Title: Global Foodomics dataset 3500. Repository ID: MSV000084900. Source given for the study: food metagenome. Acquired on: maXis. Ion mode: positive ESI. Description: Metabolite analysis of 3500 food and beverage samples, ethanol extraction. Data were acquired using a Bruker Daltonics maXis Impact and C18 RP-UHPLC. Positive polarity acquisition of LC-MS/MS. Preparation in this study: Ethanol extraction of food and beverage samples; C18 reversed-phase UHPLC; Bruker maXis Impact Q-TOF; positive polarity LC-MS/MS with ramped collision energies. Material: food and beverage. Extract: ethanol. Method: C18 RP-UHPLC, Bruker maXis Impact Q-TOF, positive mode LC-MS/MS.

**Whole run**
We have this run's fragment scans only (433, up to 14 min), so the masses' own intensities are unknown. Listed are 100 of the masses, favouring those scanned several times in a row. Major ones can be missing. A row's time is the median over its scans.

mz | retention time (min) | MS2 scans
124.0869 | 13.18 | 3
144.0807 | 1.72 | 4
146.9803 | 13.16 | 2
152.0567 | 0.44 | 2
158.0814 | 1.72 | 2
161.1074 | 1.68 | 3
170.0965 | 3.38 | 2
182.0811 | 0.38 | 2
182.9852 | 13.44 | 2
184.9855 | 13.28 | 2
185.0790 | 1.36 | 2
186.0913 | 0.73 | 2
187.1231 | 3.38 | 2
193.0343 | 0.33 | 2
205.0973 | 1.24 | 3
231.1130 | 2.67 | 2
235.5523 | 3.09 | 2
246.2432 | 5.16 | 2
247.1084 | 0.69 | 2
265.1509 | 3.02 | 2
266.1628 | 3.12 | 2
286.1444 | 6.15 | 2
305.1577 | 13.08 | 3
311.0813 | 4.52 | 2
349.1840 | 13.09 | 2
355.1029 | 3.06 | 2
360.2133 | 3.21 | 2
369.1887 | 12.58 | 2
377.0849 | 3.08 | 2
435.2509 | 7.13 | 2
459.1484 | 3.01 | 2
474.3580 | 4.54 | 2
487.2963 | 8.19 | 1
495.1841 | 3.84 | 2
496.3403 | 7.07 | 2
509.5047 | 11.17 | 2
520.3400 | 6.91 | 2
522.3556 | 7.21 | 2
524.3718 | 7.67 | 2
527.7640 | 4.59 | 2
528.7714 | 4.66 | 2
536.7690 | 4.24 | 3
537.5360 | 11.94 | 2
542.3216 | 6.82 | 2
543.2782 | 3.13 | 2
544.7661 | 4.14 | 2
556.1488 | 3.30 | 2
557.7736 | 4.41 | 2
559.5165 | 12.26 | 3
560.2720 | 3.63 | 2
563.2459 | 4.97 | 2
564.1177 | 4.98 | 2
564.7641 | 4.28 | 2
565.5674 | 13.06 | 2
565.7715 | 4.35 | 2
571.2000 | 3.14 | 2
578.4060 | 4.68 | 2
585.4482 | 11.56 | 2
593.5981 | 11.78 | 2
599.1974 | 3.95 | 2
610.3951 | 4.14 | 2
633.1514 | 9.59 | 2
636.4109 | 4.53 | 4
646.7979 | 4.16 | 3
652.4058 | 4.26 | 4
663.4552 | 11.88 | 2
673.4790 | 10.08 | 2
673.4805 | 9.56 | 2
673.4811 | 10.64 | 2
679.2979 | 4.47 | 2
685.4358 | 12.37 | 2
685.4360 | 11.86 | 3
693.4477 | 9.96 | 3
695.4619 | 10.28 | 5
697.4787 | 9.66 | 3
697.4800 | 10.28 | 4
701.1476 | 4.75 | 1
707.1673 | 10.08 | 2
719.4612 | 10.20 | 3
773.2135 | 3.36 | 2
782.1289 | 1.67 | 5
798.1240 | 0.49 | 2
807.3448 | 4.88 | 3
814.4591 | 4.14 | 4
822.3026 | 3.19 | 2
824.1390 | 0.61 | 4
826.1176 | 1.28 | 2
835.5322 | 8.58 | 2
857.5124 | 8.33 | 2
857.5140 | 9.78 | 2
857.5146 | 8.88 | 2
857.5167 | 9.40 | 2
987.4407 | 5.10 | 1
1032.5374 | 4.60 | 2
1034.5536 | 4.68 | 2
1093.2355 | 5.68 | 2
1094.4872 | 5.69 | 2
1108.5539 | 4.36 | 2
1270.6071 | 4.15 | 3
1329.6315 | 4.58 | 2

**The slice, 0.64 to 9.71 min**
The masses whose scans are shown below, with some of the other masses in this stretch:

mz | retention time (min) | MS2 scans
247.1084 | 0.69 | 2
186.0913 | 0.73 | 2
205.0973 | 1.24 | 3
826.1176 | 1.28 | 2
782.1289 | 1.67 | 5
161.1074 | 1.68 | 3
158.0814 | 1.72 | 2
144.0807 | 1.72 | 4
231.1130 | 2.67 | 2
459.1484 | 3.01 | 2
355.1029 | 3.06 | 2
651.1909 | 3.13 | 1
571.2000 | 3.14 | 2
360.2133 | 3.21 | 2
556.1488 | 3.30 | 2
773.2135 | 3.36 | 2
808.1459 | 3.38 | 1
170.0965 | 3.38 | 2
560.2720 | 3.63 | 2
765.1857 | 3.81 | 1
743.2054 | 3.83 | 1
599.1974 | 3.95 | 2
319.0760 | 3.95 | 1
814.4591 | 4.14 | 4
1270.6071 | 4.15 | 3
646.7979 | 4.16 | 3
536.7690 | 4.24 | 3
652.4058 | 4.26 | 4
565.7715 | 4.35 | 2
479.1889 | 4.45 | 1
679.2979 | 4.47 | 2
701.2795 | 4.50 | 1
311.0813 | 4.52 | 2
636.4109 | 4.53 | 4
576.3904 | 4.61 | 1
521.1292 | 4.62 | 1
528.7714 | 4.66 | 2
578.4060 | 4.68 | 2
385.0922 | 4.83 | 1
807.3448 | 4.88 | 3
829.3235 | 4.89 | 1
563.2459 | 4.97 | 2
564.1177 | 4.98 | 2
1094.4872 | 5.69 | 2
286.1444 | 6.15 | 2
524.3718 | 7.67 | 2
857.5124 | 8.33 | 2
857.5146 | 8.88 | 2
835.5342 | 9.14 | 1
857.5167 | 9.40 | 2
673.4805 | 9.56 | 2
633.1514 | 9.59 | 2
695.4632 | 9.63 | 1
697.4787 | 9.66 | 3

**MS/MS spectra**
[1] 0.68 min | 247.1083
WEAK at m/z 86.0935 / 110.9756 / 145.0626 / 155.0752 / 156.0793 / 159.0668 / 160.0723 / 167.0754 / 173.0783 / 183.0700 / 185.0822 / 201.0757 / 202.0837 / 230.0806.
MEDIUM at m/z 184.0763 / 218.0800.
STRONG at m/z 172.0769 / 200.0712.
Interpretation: Precursor loses NH3 to 230.0806, C2H5NO2 to 172.0769.

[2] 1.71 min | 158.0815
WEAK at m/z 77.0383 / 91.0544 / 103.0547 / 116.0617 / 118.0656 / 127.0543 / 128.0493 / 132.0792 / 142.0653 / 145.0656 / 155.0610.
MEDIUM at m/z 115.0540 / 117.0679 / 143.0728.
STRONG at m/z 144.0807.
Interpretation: By mass alone: 91.0544 C7H7+.

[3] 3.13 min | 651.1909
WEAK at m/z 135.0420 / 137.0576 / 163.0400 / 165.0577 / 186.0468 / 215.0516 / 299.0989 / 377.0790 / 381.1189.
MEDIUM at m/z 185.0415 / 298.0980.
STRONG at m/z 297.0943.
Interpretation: Tentative composition C28H36NaO16+. Estimated probability 0.76.
Peaks:
- 381.1189: C18H21O9+
- 297.0943: C12H18NaO7+
- 185.0415: C6H10NaO5+
- 135.0420: C6H8NaO2+

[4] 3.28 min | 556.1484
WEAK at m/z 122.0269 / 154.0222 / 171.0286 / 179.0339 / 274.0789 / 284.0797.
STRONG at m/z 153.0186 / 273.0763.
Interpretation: Tentative composition C24H30NO12S+. Estimated probability 0.69.
Peaks:
- 273.0763: C15H13O5+
- 171.0286: C7H7O5+
- 153.0186: C7H5O4+

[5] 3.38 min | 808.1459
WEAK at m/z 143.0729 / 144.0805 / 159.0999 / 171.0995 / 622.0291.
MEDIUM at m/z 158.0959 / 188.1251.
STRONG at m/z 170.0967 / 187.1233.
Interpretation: By mass alone: 170.0967 C12H12N+, 158.0959 C11H12N+, 144.0805 C10H10N+.

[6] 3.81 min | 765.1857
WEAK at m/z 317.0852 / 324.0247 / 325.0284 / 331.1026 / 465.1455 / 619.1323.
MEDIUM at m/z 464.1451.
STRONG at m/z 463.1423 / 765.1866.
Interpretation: quercetin 3-(2G-xylosylrutinoside), CC1OC(OCC2OC(Oc3c(-c4ccc(O)c(O)c4)oc4cc(O)cc(O)c4c3=O)C(OC3OCC(O)C(O)C3O)C(O)C2O)C(O)C(O)C1O or a close isomer (C32H38O20, [M+Na]+). Estimated probability 0.98.
Candidates for C32H38O20 [M+Na]+, with the chance of each:
- 0.08 quercetin 3-(2G-xylosylrutinoside), CC1OC(OCC2OC(Oc3c(-c4ccc(O)c(O)c4)oc4cc(O)cc(O)c4c3=O)C(OC3OCC(O)C(O)C3O)C(O)C2O)C(O)C(O)C1O
- 0.07 CC1OC(OCC2OC(Oc3c(-c4ccc(O)c(O)c4)oc4cc(O)cc(O)c4c3=O)C(OC3OCC(O)(CO)C3O)C(O)C2O)C(O)C(O)C1O
- 0.04 Helicianeoide B, CC1OC(Oc2c(-c3ccc(O)c(O)c3)oc3cc(O)cc(O)c3c2=O)C(OC2OC(COC3OCC(O)C(O)C3O)C(O)C(O)C2O)C(O)C1O
- 0.03 CC1OC(OCC2OC(Oc3c(-c4ccc(O)c(O)c4)oc4cc(O)cc(O)c4c3=O)C(O)C(OC3OCC(O)C(O)C3O)C2O)C(O)C(O)C1O
- 0.78 none of these
Peaks:
- 765.1866: precursor
- 331.1026: C14H19O9+

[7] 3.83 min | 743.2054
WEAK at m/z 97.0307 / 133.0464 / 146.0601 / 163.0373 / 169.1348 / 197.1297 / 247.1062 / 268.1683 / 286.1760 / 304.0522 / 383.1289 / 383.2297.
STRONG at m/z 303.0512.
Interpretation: Elutes with scan 6, and together they fit one molecule, C32H38O20, as [M+Na]+ there and [M+H]+ here. The ion is then C32H39O20+.
Peaks:
- 383.1289: C25H19O4+
- 303.0512: C15H11O7+

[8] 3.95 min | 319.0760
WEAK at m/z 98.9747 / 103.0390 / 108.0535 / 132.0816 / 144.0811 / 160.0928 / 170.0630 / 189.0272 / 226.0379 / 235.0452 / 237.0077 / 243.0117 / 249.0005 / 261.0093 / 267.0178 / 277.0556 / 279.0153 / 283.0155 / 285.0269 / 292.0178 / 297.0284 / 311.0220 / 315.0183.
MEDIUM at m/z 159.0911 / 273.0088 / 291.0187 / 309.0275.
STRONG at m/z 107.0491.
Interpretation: By mass alone: 159.0911 C10H11N2+, 144.0811 C10H10N+, 107.0491 C7H7O+. Possible markers: 159.0911 (tryptophan immonium). Formula candidates: C15H15N2O4S+, score 0.09.

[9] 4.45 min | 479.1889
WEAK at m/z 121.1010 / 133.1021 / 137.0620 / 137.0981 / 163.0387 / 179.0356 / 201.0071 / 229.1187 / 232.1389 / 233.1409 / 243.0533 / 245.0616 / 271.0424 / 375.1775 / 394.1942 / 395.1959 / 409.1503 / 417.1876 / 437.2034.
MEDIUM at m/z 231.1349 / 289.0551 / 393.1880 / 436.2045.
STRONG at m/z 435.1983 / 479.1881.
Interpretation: Likely formula C22H32O10 ([M+Na]+, ion C22H32NaO10+). Estimated probability 0.96.
Candidates for C22H32O10 [M+Na]+, with the chance of each:
- 0.19 CC1=CC(=O)CC(C)(C)C1C=CC(C)OC1OC(COC(=O)CC(=O)O)C(O)C(O)C1O (in silico)
- 0.81 none of these
Peaks:
- 479.1881: precursor
- 435.1983: C21H32NaO8+
- 417.1876: C21H30NaO7+
- 393.1880: C19H30NaO7+
- 375.1775: C19H28NaO6+
- 289.0551: C11H13O9+
- 271.0424: C9H12NaO8+
- 231.1349: C13H20NaO2+
- 133.1021: C10H13+

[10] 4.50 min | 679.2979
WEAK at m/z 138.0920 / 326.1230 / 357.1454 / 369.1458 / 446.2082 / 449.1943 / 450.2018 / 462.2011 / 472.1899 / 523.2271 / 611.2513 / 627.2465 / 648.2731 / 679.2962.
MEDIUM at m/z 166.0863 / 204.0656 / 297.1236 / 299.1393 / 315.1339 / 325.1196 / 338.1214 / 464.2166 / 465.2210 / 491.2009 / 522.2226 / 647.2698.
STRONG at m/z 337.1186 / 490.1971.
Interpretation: Tentatively Hv-NCC-1, COC(=O)C1C(=O)c2c([nH]c(Cc3[nH]c(C=O)c(C)c3CCO)c2C)C1c1[nH]c(CC2NC(=O)C(C(O)CO)=C2C)c(C)c1CCC(=O)O (C35H42N4O10, [M+H]+). Estimated probability 0.53.
Candidates for C35H42N4O10 [M+H]+, with the chance of each:
- 0.53 Hv-NCC-1, COC(=O)C1C(=O)c2c([nH]c(Cc3[nH]c(C=O)c(C)c3CCO)c2C)C1c1[nH]c(CC2NC(=O)C(C(O)CO)=C2C)c(C)c1CCC(=O)O
- 0.47 none of these
Peaks:
- 679.2962: precursor
- 647.2698: C34H39N4O9+
- 627.2465: C34H35N4O8+
- 611.2513: C34H35N4O7+
- 522.2226: C28H32N3O7+
- 490.1971: C27H28N3O6+
- 472.1899: C32H26NO3+
- 464.2166: C26H30N3O5+
- 462.2011: C26H28N3O5+
- 450.2018: C25H28N3O5+
- 446.2082: C26H28N3O4+
- 369.1458: C20H21N2O5+
- 357.1454: C19H21N2O5+
- 337.1186: C19H17N2O4+
- 325.1196: C18H17N2O4+
- 315.1339: C17H19N2O4+
- 299.1393: C17H19N2O3+
- 297.1236: C17H17N2O3+
- 204.0656: C11H10NO3+
- 166.0863: C9H12NO2+
- 138.0920: C8H12NO+

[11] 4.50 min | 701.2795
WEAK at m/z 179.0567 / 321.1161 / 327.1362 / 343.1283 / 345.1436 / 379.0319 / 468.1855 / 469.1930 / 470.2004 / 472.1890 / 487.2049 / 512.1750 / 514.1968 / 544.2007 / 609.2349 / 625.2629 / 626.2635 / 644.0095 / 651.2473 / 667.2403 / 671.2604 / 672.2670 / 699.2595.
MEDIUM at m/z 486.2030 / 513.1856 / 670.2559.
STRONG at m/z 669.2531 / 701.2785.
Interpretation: Appears at about the same time as scan 10, and the two masses fit one molecule, C35H42N4O10, as [M+H]+ there and [M+Na]+ here. [M+Na]+ of C35H42N4O10, probably Hv-NCC-1, COC(=O)C1C(=O)c2c([nH]c(Cc3[nH]c(C=O)c(C)c3CCO)c2C)C1c1[nH]c(CC2NC(=O)C(C(O)CO)=C2C)c(C)c1CCC(=O)O. Estimated probability 0.70.
Candidates for C35H42N4O10 [M+Na]+, with the chance of each:
- 0.70 Hv-NCC-1, COC(=O)C1C(=O)c2c([nH]c(Cc3[nH]c(C=O)c(C)c3CCO)c2C)C1c1[nH]c(CC2NC(=O)C(C(O)CO)=C2C)c(C)c1CCC(=O)O
- 0.30 none of these
Peaks:
- 701.2785: precursor
- 669.2531: C34H38N4NaO9+
- 512.1750: C24H29N2NaO9+•
- 179.0567: C7H7N4O2+

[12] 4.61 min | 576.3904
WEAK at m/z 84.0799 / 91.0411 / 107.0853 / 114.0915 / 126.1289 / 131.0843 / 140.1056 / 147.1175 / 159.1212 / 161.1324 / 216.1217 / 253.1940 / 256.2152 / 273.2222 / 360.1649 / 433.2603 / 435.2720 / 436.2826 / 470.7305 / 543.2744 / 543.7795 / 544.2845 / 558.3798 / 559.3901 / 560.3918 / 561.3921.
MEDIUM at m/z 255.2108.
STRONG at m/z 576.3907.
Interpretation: Tentative composition C33H54NO7+. Estimated probability 0.88.
Peaks:
- 576.3907: precursor
- 558.3798: C33H52NO6+
- 435.2720: C25H39O6+
- 433.2603: C25H37O6+
- 273.2222: C19H29O+
- 255.2108: C19H27+
- 253.1940: C19H25+
- 161.1324: C12H17+
- 147.1175: C11H15+
- 114.0915: C6H12NO+
- 107.0853: C8H11+
- 84.0799: C5H10N+

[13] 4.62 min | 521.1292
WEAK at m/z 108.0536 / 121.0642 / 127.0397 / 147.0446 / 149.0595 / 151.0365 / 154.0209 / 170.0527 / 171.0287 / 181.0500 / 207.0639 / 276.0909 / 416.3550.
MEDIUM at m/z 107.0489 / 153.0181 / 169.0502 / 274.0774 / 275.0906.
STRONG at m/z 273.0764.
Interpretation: Tentatively O=C(O)CC(=O)OCC1OC(Oc2cc(O)c3c(c2)OC(c2ccc(O)cc2)CC3=O)C(O)C(O)C1O or a related isomer (C24H24O13, [M+H]+). Estimated probability 0.54. Likely class: Flavonoids.
Peaks:
- 275.0906: C15H15O5+
- 273.0764: C15H13O5+
- 181.0500: C9H9O4+
- 171.0287: C7H7O5+
- 169.0502: C8H9O4+
- 153.0181: C7H5O4+
- 147.0446: C9H7O2+
- 127.0397: C6H7O3+
- 107.0489: C7H7O+

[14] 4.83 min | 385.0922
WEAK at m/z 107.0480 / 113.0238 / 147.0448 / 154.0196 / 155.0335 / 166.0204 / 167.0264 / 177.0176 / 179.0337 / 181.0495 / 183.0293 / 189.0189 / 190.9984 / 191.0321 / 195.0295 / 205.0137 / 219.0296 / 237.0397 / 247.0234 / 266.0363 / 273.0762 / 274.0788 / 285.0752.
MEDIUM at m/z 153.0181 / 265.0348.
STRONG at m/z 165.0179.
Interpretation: Tentative composition C20H17O8+. Estimated probability 0.85.
Peaks:
- 285.0752: C16H13O5+
- 273.0762: C15H13O5+
- 265.0348: C12H9O7+
- 247.0234: C12H7O6+
- 237.0397: C11H9O6+
- 219.0296: C11H7O5+
- 195.0295: C9H7O5+
- 183.0293: C8H7O5+
- 179.0337: C9H7O4+
- 177.0176: C9H5O4+
- 165.0179: C8H5O4+
- 153.0181: C7H5O4+
- 147.0448: C9H7O2+
- 113.0238: C5H5O3+

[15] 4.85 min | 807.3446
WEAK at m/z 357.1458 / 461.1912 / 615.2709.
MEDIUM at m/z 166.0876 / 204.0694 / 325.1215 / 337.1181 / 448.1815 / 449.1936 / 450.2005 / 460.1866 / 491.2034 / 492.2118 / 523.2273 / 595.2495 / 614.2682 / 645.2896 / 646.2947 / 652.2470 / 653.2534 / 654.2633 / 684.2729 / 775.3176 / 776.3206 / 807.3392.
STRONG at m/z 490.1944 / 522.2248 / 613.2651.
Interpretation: Likely formula C41H50N4O13 ([M+H]+, ion C41H51N4O13+). Estimated probability 0.93. Likely class: Tetrapyrroles and derivatives.
Candidates for C41H50N4O13 [M+H]+, with the chance of each:
- 0.50 C=CC1=C(C)C(Cc2[nH]c(C3c4[nH]c(Cc5[nH]c(C=O)c(C)c5CCOC5OC(CO)C(O)C(O)C5O)c(C)c4C(=O)C3C(=O)OC)c(CCC(=O)O)c2C)NC1=O
- 0.50 none of these
Peaks:
- 807.3392: precursor
- 775.3176: C40H47N4O12+
- 684.2729: C34H42N3O12+
- 654.2633: C33H40N3O11+
- 652.2470: C33H38N3O11+
- 646.2947: C32H44N3O11+
- 492.2118: C27H30N3O6+
- 491.2034: C24H31N2O9+
- 490.1944: C24H30N2O9+•
- 460.1866: C26H26N3O5+
- 450.2005: C25H28N3O5+
- 449.1936: C22H29N2O8+
- 448.1815: C19H30NO11+
- 357.1458: C19H21N2O5+
- 337.1181: C19H17N2O4+
- 325.1215: C23H17O2+

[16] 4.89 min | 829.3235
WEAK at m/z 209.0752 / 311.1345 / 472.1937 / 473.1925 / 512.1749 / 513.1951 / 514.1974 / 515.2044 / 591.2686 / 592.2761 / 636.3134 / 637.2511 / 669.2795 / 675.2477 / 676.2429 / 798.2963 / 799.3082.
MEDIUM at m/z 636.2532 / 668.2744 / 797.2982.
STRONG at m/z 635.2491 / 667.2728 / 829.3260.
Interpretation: Appears at about the same time as scan 15, and together they fit one molecule, C41H50N4O13, as [M+H]+ there and [M+Na]+ here. So this ion is probably C41H50N4NaO13+.
Candidates for C41H50N4O13 [M+Na]+, with the chance of each:
- 0.17 C=CC1=C(C)C(Cc2[nH]c(C3c4[nH]c(Cc5[nH]c(C=O)c(C)c5CCOC5OC(CO)C(O)C(O)C5O)c(C)c4C(=O)C3C(=O)OC)c(CCC(=O)O)c2C)NC1=O
- 0.83 none of these
Peaks:
- 829.3260: precursor
- 797.2982: C40H46N4NaO12+

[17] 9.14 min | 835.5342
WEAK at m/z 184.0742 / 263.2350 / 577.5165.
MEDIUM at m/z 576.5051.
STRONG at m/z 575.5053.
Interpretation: Tentatively the lipid PI 34:2 (C43H79O13P, [M+H]+). Estimated probability 0.57.
Peaks:
- 577.5165: C37H69O4+
- 575.5053: C37H67O4+

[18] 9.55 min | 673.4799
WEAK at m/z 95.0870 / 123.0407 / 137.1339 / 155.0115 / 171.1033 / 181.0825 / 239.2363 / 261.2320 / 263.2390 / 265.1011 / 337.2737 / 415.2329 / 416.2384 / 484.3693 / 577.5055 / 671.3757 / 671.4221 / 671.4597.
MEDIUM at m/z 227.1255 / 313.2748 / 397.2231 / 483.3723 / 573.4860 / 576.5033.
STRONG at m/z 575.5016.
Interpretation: Likely formula C37H69O8P ([M+H]+, ion C37H70O8P+). Estimated probability 0.92. Likely class: Glycerophospholipids. This scan alone may not settle the call.
Peaks:
- 575.5016: C37H67O4+
- 573.4860: C37H65O4+
- 337.2737: C21H37O3+
- 313.2748: C19H37O3+
- 239.2363: C16H31O+

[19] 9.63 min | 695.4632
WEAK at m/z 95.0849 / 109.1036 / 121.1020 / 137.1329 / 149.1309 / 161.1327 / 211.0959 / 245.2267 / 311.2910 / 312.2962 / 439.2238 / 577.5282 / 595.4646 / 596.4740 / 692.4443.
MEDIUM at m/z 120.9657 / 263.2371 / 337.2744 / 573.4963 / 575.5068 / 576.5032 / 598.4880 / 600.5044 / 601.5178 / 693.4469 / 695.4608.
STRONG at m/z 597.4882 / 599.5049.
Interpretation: Elutes with scan 18, and together they fit one molecule, C37H69O8P, as [M+H]+ there and [M+Na]+ here. Going by this scan only: By mass alone: 161.1327 C12H17+, 137.1329 C10H17+, 95.0849 C7H11+.

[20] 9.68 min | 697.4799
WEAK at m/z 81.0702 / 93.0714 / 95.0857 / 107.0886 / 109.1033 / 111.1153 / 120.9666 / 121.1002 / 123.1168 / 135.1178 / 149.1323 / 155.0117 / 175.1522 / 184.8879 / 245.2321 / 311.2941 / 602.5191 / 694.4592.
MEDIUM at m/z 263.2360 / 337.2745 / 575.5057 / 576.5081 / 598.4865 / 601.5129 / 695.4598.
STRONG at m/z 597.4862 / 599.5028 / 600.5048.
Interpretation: Likely formula C39H69O8P ([M+H]+, ion C39H70O8P+). Estimated probability 0.88.
Peaks:
- 599.5028: C39H67O4+
- 597.4862: C39H65O4+
- 575.5057: C37H67O4+
- 337.2745: C21H37O3+
- 311.2941: C20H39O2+
- 263.2360: C18H31O+
- 149.1323: C11H17+
- 135.1178: C10H15+
- 123.1168: C9H15+
- 121.1002: C9H13+
- 95.0857: C7H11+
- 81.0702: C6H9+

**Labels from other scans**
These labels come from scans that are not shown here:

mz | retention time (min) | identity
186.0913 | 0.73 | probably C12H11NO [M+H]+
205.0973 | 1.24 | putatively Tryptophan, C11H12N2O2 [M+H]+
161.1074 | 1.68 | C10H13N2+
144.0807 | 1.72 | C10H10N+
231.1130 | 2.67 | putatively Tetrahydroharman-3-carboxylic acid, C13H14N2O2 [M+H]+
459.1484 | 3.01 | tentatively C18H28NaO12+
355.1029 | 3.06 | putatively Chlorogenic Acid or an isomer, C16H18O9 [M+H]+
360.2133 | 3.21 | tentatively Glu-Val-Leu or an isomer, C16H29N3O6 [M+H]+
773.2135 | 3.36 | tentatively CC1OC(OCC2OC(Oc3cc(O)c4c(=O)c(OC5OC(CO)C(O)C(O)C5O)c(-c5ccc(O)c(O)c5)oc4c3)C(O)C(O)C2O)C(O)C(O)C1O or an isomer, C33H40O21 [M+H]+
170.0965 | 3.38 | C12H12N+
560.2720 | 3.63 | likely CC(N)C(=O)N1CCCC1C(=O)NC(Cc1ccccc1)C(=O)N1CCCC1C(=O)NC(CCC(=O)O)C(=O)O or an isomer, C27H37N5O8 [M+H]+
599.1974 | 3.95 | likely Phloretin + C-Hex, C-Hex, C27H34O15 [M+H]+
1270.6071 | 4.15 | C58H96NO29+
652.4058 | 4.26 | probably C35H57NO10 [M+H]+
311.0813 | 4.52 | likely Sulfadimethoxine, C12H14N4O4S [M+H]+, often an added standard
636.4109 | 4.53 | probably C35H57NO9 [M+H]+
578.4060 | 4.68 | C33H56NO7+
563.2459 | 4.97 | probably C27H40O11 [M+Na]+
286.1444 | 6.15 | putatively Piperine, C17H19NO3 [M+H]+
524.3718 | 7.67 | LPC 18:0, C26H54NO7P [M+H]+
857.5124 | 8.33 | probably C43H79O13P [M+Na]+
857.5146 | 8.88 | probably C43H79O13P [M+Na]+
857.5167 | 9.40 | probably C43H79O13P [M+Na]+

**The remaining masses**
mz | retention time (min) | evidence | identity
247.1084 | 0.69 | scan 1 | unlabelled
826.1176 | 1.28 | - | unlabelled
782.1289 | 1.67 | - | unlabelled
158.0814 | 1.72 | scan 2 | unlabelled
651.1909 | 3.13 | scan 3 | tentatively C28H36NaO16+
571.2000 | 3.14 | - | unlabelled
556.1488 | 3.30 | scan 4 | tentatively C24H30NO12S+
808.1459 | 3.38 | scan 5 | unlabelled
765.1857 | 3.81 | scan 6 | quercetin 3-(2G-xylosylrutinoside) or an isomer, C32H38O20 [M+Na]+
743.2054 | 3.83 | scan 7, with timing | probably [M+H]+ of the molecule that gives 765.1857 (quercetin 3-(2G-xylosylrutinoside) or an isomer)
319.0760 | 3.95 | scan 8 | unlabelled
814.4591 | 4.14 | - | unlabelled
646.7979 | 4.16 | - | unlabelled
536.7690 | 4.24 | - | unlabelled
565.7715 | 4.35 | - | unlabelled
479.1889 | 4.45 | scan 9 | probably C22H32O10 [M+Na]+
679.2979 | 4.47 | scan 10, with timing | probably [M+H]+ of the molecule that gives 701.2795 (likely Hv-NCC-1)
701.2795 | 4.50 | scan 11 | likely Hv-NCC-1, C35H42N4O10 [M+Na]+
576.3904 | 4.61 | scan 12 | tentatively C33H54NO7+
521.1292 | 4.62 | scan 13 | tentatively O=C(O)CC(=O)OCC1OC(Oc2cc(O)c3c(c2)OC(c2ccc(O)cc2)CC3=O)C(O)C(O)C1O or an isomer, C24H24O13 [M+H]+
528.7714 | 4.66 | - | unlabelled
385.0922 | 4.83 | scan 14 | tentatively C20H17O8+
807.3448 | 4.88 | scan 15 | probably C41H50N4O13 [M+H]+
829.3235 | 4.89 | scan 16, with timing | probably [M+Na]+ of the molecule that gives 807.3448 (C41H50N4O13)
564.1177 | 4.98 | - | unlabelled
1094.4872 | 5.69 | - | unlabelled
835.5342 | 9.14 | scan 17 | tentatively PI 34:2, C43H79O13P [M+H]+
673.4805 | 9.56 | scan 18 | probably C37H69O8P [M+H]+
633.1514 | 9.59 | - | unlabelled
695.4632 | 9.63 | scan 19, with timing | probably [M+Na]+ of the molecule that gives 673.4805 (C37H69O8P)
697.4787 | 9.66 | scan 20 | probably C39H69O8P [M+H]+

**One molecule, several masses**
- At 3.81 min, 2 masses probably come from one molecule, quercetin 3-(2G-xylosylrutinoside) or an isomer (C32H38O20): 765.1857 [M+Na]+ and 743.2054 [M+H]+.
- At 4.50 min, 2 masses probably come from one molecule, likely Hv-NCC-1 (C35H42N4O10): 701.2795 [M+Na]+ and 679.2979 [M+H]+.
- At 4.88 min, 2 masses probably come from one molecule, C41H50N4O13: 807.3448 [M+H]+ and 829.3235 [M+Na]+.
- At 9.56 min, 2 masses probably come from one molecule, C37H69O8P: 673.4805 [M+H]+ and 695.4632 [M+Na]+.